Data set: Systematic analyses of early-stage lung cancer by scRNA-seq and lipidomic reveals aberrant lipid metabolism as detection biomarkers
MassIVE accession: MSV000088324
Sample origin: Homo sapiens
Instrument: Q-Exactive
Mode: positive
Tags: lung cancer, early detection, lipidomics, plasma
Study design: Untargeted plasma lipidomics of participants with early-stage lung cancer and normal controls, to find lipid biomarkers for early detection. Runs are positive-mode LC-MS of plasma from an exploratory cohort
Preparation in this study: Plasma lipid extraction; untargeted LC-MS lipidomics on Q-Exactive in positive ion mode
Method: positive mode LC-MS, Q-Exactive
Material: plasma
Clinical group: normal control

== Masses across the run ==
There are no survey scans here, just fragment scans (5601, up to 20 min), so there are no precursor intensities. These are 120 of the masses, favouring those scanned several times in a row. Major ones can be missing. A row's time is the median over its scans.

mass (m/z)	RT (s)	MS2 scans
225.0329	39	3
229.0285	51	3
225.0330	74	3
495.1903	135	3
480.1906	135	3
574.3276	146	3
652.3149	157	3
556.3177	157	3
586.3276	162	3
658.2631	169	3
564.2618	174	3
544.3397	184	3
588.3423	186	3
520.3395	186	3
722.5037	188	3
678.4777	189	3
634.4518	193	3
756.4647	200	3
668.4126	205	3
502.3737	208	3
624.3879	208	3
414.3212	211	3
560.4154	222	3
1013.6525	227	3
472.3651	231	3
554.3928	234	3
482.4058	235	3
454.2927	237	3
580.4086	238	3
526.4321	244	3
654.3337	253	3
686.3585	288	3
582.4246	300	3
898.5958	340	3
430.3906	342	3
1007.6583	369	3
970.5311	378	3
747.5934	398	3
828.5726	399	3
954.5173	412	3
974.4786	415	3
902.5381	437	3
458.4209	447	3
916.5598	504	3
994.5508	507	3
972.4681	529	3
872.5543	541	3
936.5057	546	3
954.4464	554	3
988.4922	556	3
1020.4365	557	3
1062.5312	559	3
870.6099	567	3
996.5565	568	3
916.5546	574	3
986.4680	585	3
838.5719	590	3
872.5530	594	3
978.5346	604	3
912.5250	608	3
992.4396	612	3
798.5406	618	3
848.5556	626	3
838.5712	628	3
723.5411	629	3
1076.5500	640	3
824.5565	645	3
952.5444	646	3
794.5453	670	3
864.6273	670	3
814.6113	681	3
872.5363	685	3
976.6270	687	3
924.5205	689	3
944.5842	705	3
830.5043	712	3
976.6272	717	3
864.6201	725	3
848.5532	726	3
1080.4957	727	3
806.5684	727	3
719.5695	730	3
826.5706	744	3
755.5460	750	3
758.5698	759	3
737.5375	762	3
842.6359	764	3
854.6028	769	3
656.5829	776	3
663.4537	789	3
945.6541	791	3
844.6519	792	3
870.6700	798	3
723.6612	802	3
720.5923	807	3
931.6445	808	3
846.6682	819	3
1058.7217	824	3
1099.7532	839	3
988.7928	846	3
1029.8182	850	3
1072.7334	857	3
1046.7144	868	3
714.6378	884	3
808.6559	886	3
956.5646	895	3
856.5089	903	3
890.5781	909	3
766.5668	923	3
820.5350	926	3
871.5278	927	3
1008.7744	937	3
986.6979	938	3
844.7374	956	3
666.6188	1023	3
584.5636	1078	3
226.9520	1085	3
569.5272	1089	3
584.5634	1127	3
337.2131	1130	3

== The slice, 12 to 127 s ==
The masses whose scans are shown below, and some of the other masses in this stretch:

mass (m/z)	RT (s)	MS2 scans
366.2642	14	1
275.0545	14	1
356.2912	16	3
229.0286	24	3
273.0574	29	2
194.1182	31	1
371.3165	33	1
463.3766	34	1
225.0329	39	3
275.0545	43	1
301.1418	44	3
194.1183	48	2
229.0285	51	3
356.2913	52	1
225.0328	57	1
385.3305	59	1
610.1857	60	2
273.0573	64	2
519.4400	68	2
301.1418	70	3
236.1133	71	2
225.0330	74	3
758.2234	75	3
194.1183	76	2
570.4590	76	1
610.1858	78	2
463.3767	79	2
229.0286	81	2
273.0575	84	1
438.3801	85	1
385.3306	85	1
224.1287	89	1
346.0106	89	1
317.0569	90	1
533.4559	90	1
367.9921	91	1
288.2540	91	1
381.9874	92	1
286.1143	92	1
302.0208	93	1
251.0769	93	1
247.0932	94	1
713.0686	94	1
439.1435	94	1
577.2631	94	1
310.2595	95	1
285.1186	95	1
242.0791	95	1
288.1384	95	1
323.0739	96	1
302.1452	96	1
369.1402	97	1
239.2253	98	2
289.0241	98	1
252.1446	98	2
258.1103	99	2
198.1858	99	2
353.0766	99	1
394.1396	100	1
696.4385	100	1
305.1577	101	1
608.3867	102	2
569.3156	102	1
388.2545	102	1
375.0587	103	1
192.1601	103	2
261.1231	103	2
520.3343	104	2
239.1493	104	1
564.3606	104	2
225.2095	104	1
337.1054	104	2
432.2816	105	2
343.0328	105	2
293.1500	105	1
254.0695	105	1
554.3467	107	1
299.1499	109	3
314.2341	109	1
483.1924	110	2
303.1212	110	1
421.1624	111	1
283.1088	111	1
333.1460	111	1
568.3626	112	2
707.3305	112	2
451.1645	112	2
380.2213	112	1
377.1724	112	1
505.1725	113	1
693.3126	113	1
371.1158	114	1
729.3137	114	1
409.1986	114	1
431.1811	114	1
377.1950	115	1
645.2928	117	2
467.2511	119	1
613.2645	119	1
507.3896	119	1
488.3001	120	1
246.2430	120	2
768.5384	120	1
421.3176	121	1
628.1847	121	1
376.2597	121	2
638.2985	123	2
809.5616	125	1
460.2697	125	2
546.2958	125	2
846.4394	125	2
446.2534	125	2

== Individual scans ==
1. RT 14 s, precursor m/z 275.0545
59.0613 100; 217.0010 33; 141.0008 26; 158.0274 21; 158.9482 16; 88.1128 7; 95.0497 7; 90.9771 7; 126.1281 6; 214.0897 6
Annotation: Fragments with one fitting formula: 59.0613 C2H7N2+. No confident formula. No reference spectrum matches.

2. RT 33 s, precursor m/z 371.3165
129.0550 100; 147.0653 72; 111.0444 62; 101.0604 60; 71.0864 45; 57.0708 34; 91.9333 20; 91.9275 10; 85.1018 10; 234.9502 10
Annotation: Formula C22H42O4, ion [M+H]+. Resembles Di(2-ethylhexyl) adipate (CCCCC(CC)COC(=O)CCCCC(=O)OCC(CC)CCCC) but not peak for peak; possibly an isomer.
Peaks:
- 57.0708 C4H9+
- 71.0864 C5H11+
- 101.0604 C5H9O2+
- 111.0444 C6H7O2+
- 129.0550 C6H9O3+
- 147.0653 C6H11O4+

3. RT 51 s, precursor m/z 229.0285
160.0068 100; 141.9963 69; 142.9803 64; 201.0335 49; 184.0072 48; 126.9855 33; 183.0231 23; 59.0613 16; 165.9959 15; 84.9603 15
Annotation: Reads as metal adduct ion. (p = 0.65)

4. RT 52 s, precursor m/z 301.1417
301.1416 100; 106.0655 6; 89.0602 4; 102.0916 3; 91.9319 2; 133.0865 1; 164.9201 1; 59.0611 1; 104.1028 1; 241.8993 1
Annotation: Fragments with one fitting formula: 106.0655 C7H8N+, 89.0602 C4H9O2+, 59.0611 C2H7N2+. No confident formula. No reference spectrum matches.

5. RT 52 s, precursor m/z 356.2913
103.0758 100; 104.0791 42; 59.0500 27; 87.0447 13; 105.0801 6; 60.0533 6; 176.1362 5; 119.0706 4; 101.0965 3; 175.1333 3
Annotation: Ion formula probably C17H40NO6+. What was isolated is the M+2 isotope of that ion. (p = 0.77)

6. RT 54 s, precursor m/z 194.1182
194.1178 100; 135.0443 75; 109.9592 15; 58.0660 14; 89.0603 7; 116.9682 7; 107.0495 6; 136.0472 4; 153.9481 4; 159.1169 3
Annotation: Ion C11H16NO2+, likely [M+H]+ of C11H15NO2; structure open. (p = 0.80).
Peaks:
- 58.0660 C3H8N+
- 107.0495 C7H7O+ loss of C4H9NO
- 135.0443 C8H7O2+ loss of C3H9N
- 194.1178 C11H16NO2+ (precursor)
Candidates for C11H15NO2 [M+H]+, with the chance of each:
- Butyl 4-aminobenzoate, CCCCOC(=O)c1ccc(N)cc1: 0.20
- pentyl pyridine-4-carboxylate, CCCCCOC(=O)c1ccncc1: 0.04
- not listed: 0.76

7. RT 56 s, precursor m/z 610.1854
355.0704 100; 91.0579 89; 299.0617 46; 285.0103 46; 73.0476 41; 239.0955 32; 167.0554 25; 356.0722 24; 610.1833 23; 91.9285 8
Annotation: Reads as siloxane background ion. (p = 0.95)

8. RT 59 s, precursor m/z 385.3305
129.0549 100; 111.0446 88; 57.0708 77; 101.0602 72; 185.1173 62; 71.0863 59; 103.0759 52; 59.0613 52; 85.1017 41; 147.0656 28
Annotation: Ion C23H45O4+, likely [M+H]+ of C23H44O4; structure open. (p = 0.77).
Peaks:
- 57.0708 C4H9+
- 71.0863 C5H11+
- 85.1017 C6H13+
- 101.0602 C5H9O2+
- 103.0759 C5H11O2+
- 111.0446 C6H7O2+
- 129.0549 C6H9O3+
- 147.0656 C6H11O4+
- 185.1173 C10H17O3+
Candidates for C23H44O4 [M+H]+, with the chance of each:
- CCCCCCCCCCCCCOC(=O)CCCCC(=O)OCC(C)C (in silico): 0.08
- CCCCCCCCCCCCCOC(=O)CCCCC(=O)OCCCC (in silico): 0.03
- not listed: 0.89

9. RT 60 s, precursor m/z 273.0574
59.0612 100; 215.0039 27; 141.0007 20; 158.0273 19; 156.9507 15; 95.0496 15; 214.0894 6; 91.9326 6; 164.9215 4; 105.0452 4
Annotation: Fragments with one fitting formula: 59.0612 C2H7N2+. Tentative formulas, best first: C10H14ClN4OS+ 0.36. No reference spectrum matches.

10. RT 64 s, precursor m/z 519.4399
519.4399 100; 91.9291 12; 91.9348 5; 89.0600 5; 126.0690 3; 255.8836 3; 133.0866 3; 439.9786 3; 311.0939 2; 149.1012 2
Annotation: Ion formula probably C31H60NaO4+. Another ion of the same compound would help confirm this.

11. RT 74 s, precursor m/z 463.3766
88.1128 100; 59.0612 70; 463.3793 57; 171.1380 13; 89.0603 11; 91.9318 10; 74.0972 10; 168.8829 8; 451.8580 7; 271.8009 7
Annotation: The ion is C27H52NaO4+. Another ion of the same compound would help confirm this. Much of the strong signal is not assigned to this ion.

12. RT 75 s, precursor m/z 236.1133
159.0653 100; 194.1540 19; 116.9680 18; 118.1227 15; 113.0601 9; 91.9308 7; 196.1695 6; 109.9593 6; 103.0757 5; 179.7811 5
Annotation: Tentatively triacetin, CC(=O)OCC(COC(C)=O)OC(C)=O or a related isomer (C9H14O6, [M+NH4]+). (p = 0.69).
Peaks:
- 103.0757 C5H11O2+
- 113.0601 C6H9O2+
- 159.0653 C7H11O4+ loss of C2H7NO2
Candidates for C9H14O6 [M+NH4]+, with the chance of each:
- triacetin, CC(=O)OCC(COC(C)=O)OC(C)=O: 0.44
- not listed: 0.56

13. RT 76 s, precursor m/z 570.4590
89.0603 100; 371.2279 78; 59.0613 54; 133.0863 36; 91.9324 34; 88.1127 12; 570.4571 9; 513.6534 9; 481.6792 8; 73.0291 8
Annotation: Fragments with one fitting formula: 89.0603 C4H9O2+, 88.1127 C5H14N+, 73.0291 C3H5O2+, 59.0613 C2H7N2+. No confident formula. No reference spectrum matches.

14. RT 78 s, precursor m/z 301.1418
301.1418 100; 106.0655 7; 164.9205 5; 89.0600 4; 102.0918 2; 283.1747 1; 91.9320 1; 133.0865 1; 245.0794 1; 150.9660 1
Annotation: Mass differences fit C4H8 to 245.0794. Fragments with one fitting formula: 106.0655 C7H8N+, 89.0600 C4H9O2+. No confident formula. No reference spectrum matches.

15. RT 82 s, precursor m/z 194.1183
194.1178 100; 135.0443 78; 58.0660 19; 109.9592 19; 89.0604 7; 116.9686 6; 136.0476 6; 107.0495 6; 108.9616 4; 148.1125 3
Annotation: Ion C11H16NO2+, likely [M+H]+ of C11H15NO2; structure open. (p = 0.80).
Peaks:
- 58.0660 C3H8N+
- 107.0495 C7H7O+ loss of C4H9NO
- 135.0443 C8H7O2+ loss of C3H9N
- 148.1125 C10H14N+ loss of CH2O2
- 194.1178 C11H16NO2+ (precursor)
Candidates for C11H15NO2 [M+H]+, with the chance of each:
- Butyl 4-aminobenzoate, CCCCOC(=O)c1ccc(N)cc1: 0.20
- pentyl pyridine-4-carboxylate, CCCCCOC(=O)c1ccncc1: 0.04
- not listed: 0.76

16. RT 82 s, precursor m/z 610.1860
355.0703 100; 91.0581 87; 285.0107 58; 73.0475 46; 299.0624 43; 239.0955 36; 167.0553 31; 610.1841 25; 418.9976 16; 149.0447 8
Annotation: Reads as siloxane background ion. (p = 0.95)

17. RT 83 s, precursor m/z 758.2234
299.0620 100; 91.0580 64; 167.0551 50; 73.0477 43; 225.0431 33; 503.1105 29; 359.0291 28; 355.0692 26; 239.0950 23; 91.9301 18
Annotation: Reads as siloxane background ion. (p = 0.95)

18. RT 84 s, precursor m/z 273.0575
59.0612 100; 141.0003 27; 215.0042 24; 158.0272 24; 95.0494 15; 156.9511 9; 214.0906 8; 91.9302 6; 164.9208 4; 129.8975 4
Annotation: Ion formula probably C9H14NaO8+. Another ion of the same compound would help confirm this. Much of the strong signal is not assigned to this ion.

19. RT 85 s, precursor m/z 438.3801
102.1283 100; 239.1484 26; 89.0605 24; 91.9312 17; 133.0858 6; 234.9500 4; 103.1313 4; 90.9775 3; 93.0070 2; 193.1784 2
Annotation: Ion formula probably C23H52NO6+. (p = 0.76). Likely class: Organooxygen compounds.
Peaks:
- 239.1484 C10H23O6+

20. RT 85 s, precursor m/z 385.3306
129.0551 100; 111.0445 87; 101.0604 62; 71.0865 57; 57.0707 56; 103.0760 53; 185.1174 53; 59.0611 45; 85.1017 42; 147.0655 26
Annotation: Ion C23H45O4+, likely [M+H]+ of C23H44O4; structure open. (p = 0.77). Likely class: Fatty Acyls.
Peaks:
- 57.0707 C4H9+
- 71.0865 C5H11+
- 85.1017 C6H13+
- 101.0604 C5H9O2+
- 103.0760 C5H11O2+
- 111.0445 C6H7O2+
- 129.0551 C6H9O3+
- 147.0655 C6H11O4+
- 185.1174 C10H17O3+
Candidates for C23H44O4 [M+H]+, with the chance of each:
- CCCCCCCCCCCCCOC(=O)CCCCC(=O)OCC(C)C (in silico): 0.08
- CCCCCCCCCCCCCOC(=O)CCCCC(=O)OCCCC (in silico): 0.03
- not listed: 0.89

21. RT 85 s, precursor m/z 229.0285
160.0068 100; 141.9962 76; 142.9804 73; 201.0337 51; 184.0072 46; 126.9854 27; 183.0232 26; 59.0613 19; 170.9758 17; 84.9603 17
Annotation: Reads as metal adduct ion. (p = 0.65)

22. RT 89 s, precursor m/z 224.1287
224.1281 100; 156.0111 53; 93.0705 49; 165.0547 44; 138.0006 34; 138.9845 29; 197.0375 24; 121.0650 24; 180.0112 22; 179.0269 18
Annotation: Ion formula probably C12H18NO3+.

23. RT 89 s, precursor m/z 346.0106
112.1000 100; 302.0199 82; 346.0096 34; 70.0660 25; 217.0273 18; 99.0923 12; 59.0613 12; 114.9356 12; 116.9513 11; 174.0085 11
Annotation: Fragments with one fitting formula: 99.0923 C5H11N2+, 70.0660 C4H8N+, 59.0613 C2H7N2+. No confident formula. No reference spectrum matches.

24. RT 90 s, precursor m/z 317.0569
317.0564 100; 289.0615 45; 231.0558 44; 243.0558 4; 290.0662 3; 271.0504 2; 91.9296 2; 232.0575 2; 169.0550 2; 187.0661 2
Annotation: Tentative formulas, best first: C13H14N2NaO4S+ 0.19; C10H13N4O6S+ 0.10. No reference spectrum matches.

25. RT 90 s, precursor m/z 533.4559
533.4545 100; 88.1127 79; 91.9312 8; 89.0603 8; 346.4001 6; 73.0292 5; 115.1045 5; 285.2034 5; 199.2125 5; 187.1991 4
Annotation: The ion is C32H62NaO4+. Another ion of the same compound would help confirm this.

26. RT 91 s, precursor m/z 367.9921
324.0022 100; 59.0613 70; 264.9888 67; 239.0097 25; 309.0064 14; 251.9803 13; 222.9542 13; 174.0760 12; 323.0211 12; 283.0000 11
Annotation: Reads as metal adduct ion. A better scan would help confirm this. (p = 0.73)

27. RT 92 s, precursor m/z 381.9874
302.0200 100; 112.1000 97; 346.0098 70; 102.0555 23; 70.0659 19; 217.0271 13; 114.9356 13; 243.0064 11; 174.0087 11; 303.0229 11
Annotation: Likely iron adduct ion: FeC13H12NO9+. (p = 0.62)

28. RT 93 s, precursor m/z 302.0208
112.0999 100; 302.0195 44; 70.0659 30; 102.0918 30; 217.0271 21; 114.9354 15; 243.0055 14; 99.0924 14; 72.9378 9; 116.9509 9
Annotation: Fragments with one fitting formula: 99.0924 C5H11N2+, 70.0659 C4H8N+. No confident formula. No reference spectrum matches.

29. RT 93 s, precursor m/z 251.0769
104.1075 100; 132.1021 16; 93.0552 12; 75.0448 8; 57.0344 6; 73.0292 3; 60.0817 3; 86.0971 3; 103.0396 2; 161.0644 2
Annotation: Ion formula probably C9H15O8+. A better scan would help confirm this. Much of the strong signal is not assigned to this ion.

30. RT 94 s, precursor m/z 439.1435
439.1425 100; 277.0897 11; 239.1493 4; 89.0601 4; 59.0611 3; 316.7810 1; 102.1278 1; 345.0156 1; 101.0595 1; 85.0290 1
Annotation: Mass differences fit C6H10O5 to 277.0897. Fragments with one fitting formula: 102.1278 C6H16N+, 89.0601 C4H9O2+, 85.0290 C4H5O2+, 59.0611 C2H7N2+. Tentative formulas, best first: C22H23N4O4S+ 0.08. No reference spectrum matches.

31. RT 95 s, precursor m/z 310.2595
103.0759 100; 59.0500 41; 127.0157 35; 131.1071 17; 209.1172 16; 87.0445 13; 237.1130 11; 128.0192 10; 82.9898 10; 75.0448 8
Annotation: Ion C15H36NO5+, likely [M+NH4]+ of C15H32O5; structure open. A better scan would help confirm this. (p = 0.88).
Peaks:
- 59.0500 C3H7O+
- 75.0448 C3H7O2+
- 87.0445 C4H7O2+
- 103.0759 C5H11O2+
- 131.1071 C7H15O2+
Candidates for C15H32O5 [M+NH4]+, with the chance of each:
- CCCCOCCOCCOCOCCOCCCC (in silico): 0.15
- not listed: 0.85

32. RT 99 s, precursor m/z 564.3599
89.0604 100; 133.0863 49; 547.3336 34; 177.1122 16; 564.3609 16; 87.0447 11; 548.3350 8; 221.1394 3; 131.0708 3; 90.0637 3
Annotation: [M+NH4]+ of dodecaethylene glycol (C24H50O13); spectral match. OCCOCCOCCOCCOCCOCCOCCOCCOCCOCCOCCOCCO.
Peaks:
- 87.0447 C4H7O2+
- 89.0604 C4H9O2+ (piece *CCOCCO)
- 131.0708 C6H11O3+
- 133.0863 C6H13O3+ (piece *CCOCCOCCO)
- 177.1122 C8H17O4+ (piece *CCOCCOCCOCCO)
- 221.1394 C10H21O5+ (piece *CCOCCOCCOCCOCCO)
- 547.3336 C24H51O13+ loss of NH3
- 564.3609 C24H54NO13+ (precursor)

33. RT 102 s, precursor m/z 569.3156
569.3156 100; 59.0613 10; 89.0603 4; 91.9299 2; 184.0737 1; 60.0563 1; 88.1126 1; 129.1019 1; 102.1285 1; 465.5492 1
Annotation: Comes out with scan 32, and the two masses fit one molecule, C24H50O13, as [M+NH4]+ there and [M+Na]+ here. From this scan alone: Fragments with one fitting formula: 102.1285 C6H16N+, 89.0603 C4H9O2+, 88.1126 C5H14N+, 59.0613 C2H7N2+. No confident formula. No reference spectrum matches.

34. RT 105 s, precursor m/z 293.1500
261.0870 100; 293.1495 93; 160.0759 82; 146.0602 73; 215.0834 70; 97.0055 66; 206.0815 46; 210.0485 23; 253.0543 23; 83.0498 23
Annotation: No confident formula. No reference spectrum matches.

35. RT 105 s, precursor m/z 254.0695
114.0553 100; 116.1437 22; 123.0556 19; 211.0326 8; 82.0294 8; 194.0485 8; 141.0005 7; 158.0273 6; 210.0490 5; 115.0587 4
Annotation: Fragments with one fitting formula: 114.0553 C5H8NO2+, 82.0294 C4H4NO+. Tentative formulas, best first: C8H16NO6S+ 0.15; C11H13ClN3O2+ 0.12. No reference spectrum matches.

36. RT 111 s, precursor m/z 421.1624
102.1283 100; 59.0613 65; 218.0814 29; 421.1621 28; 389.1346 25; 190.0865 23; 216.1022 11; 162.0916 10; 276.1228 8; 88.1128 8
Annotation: Ion formula probably C20H25N2O8+. A better scan would help confirm this. (p = 0.71).
Peaks:
- 59.0613 C2H7N2+
- 88.1128 C5H14N+
- 102.1283 C6H16N+
- 162.0916 C10H12NO+
- 190.0865 C11H12NO2+
- 216.1022 C13H14NO2+
- 218.0814 C12H12NO3+
- 276.1228 C15H18NO4+
- 389.1346 C19H21N2O7+ loss of CH4O
- 421.1621 C20H25N2O8+ (precursor)

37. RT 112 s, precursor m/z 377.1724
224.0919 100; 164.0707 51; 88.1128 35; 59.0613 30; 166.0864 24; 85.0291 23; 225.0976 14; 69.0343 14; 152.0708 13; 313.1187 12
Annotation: Fragments with one fitting formula: 88.1128 C5H14N+, 85.0291 C4H5O2+, 59.0613 C2H7N2+. Tentative formulas, best first: C19H25N2O6+ 0.11. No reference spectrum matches.

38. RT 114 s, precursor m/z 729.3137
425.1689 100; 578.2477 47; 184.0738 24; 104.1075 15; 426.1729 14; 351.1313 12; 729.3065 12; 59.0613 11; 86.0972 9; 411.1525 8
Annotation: Fragments with one fitting formula: 104.1075 C5H14NO+, 86.0972 C5H12N+, 59.0613 C2H7N2+. Tentative formulas, best first: C39H45N4O10+ 0.31. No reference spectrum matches.

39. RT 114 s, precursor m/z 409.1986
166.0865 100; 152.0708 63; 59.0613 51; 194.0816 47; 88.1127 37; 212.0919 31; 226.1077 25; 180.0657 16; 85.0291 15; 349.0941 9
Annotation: Fragments with one fitting formula: 88.1127 C5H14N+, 85.0291 C4H5O2+, 59.0613 C2H7N2+. No confident formula. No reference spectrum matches.

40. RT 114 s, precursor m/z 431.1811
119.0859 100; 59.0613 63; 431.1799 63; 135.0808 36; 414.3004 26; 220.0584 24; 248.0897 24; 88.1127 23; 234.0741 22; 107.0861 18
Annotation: Fragments with one fitting formula: 119.0859 C9H11+, 107.0861 C8H11+, 88.1127 C5H14N+, 59.0613 C2H7N2+. Tentative formulas, best first: C22H27N2O7+ 0.21. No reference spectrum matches.

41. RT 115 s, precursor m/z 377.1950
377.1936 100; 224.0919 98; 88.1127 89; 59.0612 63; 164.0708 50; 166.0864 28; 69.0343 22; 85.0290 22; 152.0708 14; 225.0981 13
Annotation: Fragments with one fitting formula: 88.1127 C5H14N+, 85.0290 C4H5O2+, 59.0612 C2H7N2+. No confident formula. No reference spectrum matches.

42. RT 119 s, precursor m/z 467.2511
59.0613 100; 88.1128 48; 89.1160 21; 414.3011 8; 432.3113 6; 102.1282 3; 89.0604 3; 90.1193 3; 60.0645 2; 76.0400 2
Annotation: Fragments with one fitting formula: 88.1128 C5H14N+, 59.0613 C2H7N2+. No confident formula. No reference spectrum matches.

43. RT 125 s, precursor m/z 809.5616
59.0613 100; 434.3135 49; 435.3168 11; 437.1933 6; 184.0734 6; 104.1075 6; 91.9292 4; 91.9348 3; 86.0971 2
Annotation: Fragments with one fitting formula: 104.1075 C5H14NO+, 59.0613 C2H7N2+. No confident formula. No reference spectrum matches.

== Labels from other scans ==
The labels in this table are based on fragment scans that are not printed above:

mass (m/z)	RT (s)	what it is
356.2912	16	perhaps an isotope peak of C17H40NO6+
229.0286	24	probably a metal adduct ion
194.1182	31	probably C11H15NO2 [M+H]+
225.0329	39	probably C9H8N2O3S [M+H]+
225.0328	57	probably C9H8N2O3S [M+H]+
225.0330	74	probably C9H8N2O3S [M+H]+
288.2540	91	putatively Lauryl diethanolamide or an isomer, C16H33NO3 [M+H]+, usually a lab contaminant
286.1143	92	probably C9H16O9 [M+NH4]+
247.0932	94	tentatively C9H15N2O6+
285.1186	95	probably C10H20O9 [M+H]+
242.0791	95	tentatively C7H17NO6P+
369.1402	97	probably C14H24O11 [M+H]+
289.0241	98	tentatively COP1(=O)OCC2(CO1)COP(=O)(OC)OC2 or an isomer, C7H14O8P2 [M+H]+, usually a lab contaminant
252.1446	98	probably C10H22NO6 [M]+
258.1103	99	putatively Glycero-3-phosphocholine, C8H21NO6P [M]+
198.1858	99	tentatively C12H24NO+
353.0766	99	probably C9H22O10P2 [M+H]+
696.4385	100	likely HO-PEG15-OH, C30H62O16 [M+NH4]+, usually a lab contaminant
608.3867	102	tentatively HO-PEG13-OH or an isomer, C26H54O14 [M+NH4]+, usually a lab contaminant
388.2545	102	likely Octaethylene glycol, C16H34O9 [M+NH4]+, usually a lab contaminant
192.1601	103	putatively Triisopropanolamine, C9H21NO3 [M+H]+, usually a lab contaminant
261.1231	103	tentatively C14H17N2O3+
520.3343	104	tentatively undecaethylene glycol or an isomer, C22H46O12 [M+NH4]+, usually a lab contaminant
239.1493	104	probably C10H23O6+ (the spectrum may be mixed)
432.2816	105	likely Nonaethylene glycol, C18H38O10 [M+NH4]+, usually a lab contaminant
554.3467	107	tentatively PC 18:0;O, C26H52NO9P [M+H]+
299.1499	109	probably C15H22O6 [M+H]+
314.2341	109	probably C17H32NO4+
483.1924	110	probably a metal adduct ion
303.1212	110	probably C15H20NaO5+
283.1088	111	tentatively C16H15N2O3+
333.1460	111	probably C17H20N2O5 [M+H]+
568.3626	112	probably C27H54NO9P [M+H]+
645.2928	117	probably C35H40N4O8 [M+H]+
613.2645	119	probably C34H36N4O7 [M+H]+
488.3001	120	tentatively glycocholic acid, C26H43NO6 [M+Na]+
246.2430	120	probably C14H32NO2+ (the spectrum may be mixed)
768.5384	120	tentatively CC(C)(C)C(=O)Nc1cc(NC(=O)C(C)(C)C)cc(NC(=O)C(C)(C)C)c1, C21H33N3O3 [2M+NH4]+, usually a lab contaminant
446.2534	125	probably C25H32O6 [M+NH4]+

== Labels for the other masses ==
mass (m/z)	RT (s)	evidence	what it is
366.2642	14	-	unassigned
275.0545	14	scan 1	unassigned
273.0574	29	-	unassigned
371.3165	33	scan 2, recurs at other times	tentatively Di(2-ethylhexyl) adipate or an isomer, C22H42O4 [M+H]+, usually a lab contaminant (perhaps background, or a peak's tail)
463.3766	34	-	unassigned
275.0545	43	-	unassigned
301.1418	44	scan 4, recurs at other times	unassigned (perhaps background, or a peak's tail)
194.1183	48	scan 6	probably C11H15NO2 [M+H]+
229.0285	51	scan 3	probably a metal adduct ion
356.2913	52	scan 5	perhaps an isotope peak of C17H40NO6+
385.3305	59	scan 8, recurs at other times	probably C23H44O4 [M+H]+ (perhaps background, or a peak's tail)
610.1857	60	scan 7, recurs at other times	probably a siloxane background ion (perhaps background, or a peak's tail)
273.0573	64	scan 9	unassigned
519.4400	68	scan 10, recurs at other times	tentatively C31H60NaO4+ (perhaps background, or a peak's tail)
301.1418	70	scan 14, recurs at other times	unassigned (perhaps background, or a peak's tail)
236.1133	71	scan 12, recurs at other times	tentatively triacetin or an isomer, C9H14O6 [M+NH4]+ (perhaps background, or a peak's tail)
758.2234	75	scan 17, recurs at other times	probably a siloxane background ion (perhaps background, or a peak's tail)
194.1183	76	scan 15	probably C11H15NO2 [M+H]+
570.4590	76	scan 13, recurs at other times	unassigned (perhaps background, or a peak's tail)
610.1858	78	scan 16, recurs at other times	probably a siloxane background ion (perhaps background, or a peak's tail)
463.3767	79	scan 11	probably C27H52NaO4+ (the spectrum may be mixed)
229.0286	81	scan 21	probably a metal adduct ion
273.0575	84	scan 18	tentatively C9H14NaO8+ (the spectrum may be mixed)
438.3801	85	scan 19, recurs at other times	tentatively C23H52NO6+ (perhaps background, or a peak's tail)
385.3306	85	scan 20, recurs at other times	probably C23H44O4 [M+H]+ (perhaps background, or a peak's tail)
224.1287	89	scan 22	tentatively C12H18NO3+
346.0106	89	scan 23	unassigned
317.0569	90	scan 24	unassigned
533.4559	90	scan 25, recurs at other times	probably C32H62NaO4+ (perhaps background, or a peak's tail)
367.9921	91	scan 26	probably a metal adduct ion
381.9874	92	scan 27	probably an iron adduct ion
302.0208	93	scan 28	unassigned
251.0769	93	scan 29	tentatively C9H15O8+ (the spectrum may be mixed)
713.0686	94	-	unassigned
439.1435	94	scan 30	unassigned
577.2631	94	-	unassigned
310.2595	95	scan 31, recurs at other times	probably C15H32O5 [M+NH4]+ (perhaps background, or a peak's tail)
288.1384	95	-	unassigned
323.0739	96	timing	probably [M+K]+ of the molecule that gives 285.1186 (C10H20O9)
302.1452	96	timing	probably [M+NH4]+ of the molecule that gives 285.1186 (C10H20O9)
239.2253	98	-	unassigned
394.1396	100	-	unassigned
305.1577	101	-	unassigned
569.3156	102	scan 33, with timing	probably [M+Na]+ of the molecule that gives 564.3606 (putatively dodecaethylene glycol), usually a lab contaminant
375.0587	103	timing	probably [M+Na]+ of the molecule that gives 353.0766 (C9H22O10P2)
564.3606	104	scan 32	putatively dodecaethylene glycol, C24H50O13 [M+NH4]+, usually a lab contaminant
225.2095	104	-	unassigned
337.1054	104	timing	probably [M+K]+ of the molecule that gives 299.1499 (C15H22O6)
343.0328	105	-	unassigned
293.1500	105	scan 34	unassigned
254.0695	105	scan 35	unassigned
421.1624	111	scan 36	tentatively C20H25N2O8+
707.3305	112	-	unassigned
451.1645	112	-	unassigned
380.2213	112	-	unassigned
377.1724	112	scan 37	unassigned
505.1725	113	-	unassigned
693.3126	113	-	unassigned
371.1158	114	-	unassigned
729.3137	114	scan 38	unassigned
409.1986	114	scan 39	unassigned
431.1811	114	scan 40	unassigned
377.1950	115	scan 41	unassigned
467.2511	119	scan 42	unassigned
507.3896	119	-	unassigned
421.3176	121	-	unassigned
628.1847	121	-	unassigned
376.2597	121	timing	probably [M+H]+ of the molecule that gives 768.5384 (C21H33N3O3), usually a lab contaminant
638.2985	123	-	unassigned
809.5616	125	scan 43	unassigned
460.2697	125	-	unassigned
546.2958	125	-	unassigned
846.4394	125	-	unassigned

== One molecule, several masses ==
- At 95 s, 3 masses probably come from one molecule, C10H20O9: 285.1186 [M+H]+, 302.1452 [M+NH4]+ and 323.0739 [M+K]+.
- At 99 s, 2 masses probably come from one molecule, C9H22O10P2: 353.0766 [M+H]+ and 375.0587 [M+Na]+.
- At 104 s, 2 masses probably come from one molecule, putatively dodecaethylene glycol (C24H50O13), usually a lab contaminant: 564.3606 [M+NH4]+ and 569.3156 [M+Na]+.
- At 109 s, 2 masses probably come from one molecule, C15H22O6: 299.1499 [M+H]+ and 337.1054 [M+K]+.
- At 120 s, 2 masses probably come from one molecule, tentatively CC(C)(C)C(=O)Nc1cc(NC(=O)C(C)(C)C)cc(NC(=O)C(C)(C)C)c1 (C21H33N3O3), usually a lab contaminant: 768.5384 [2M+NH4]+ and 376.2597 [M+H]+.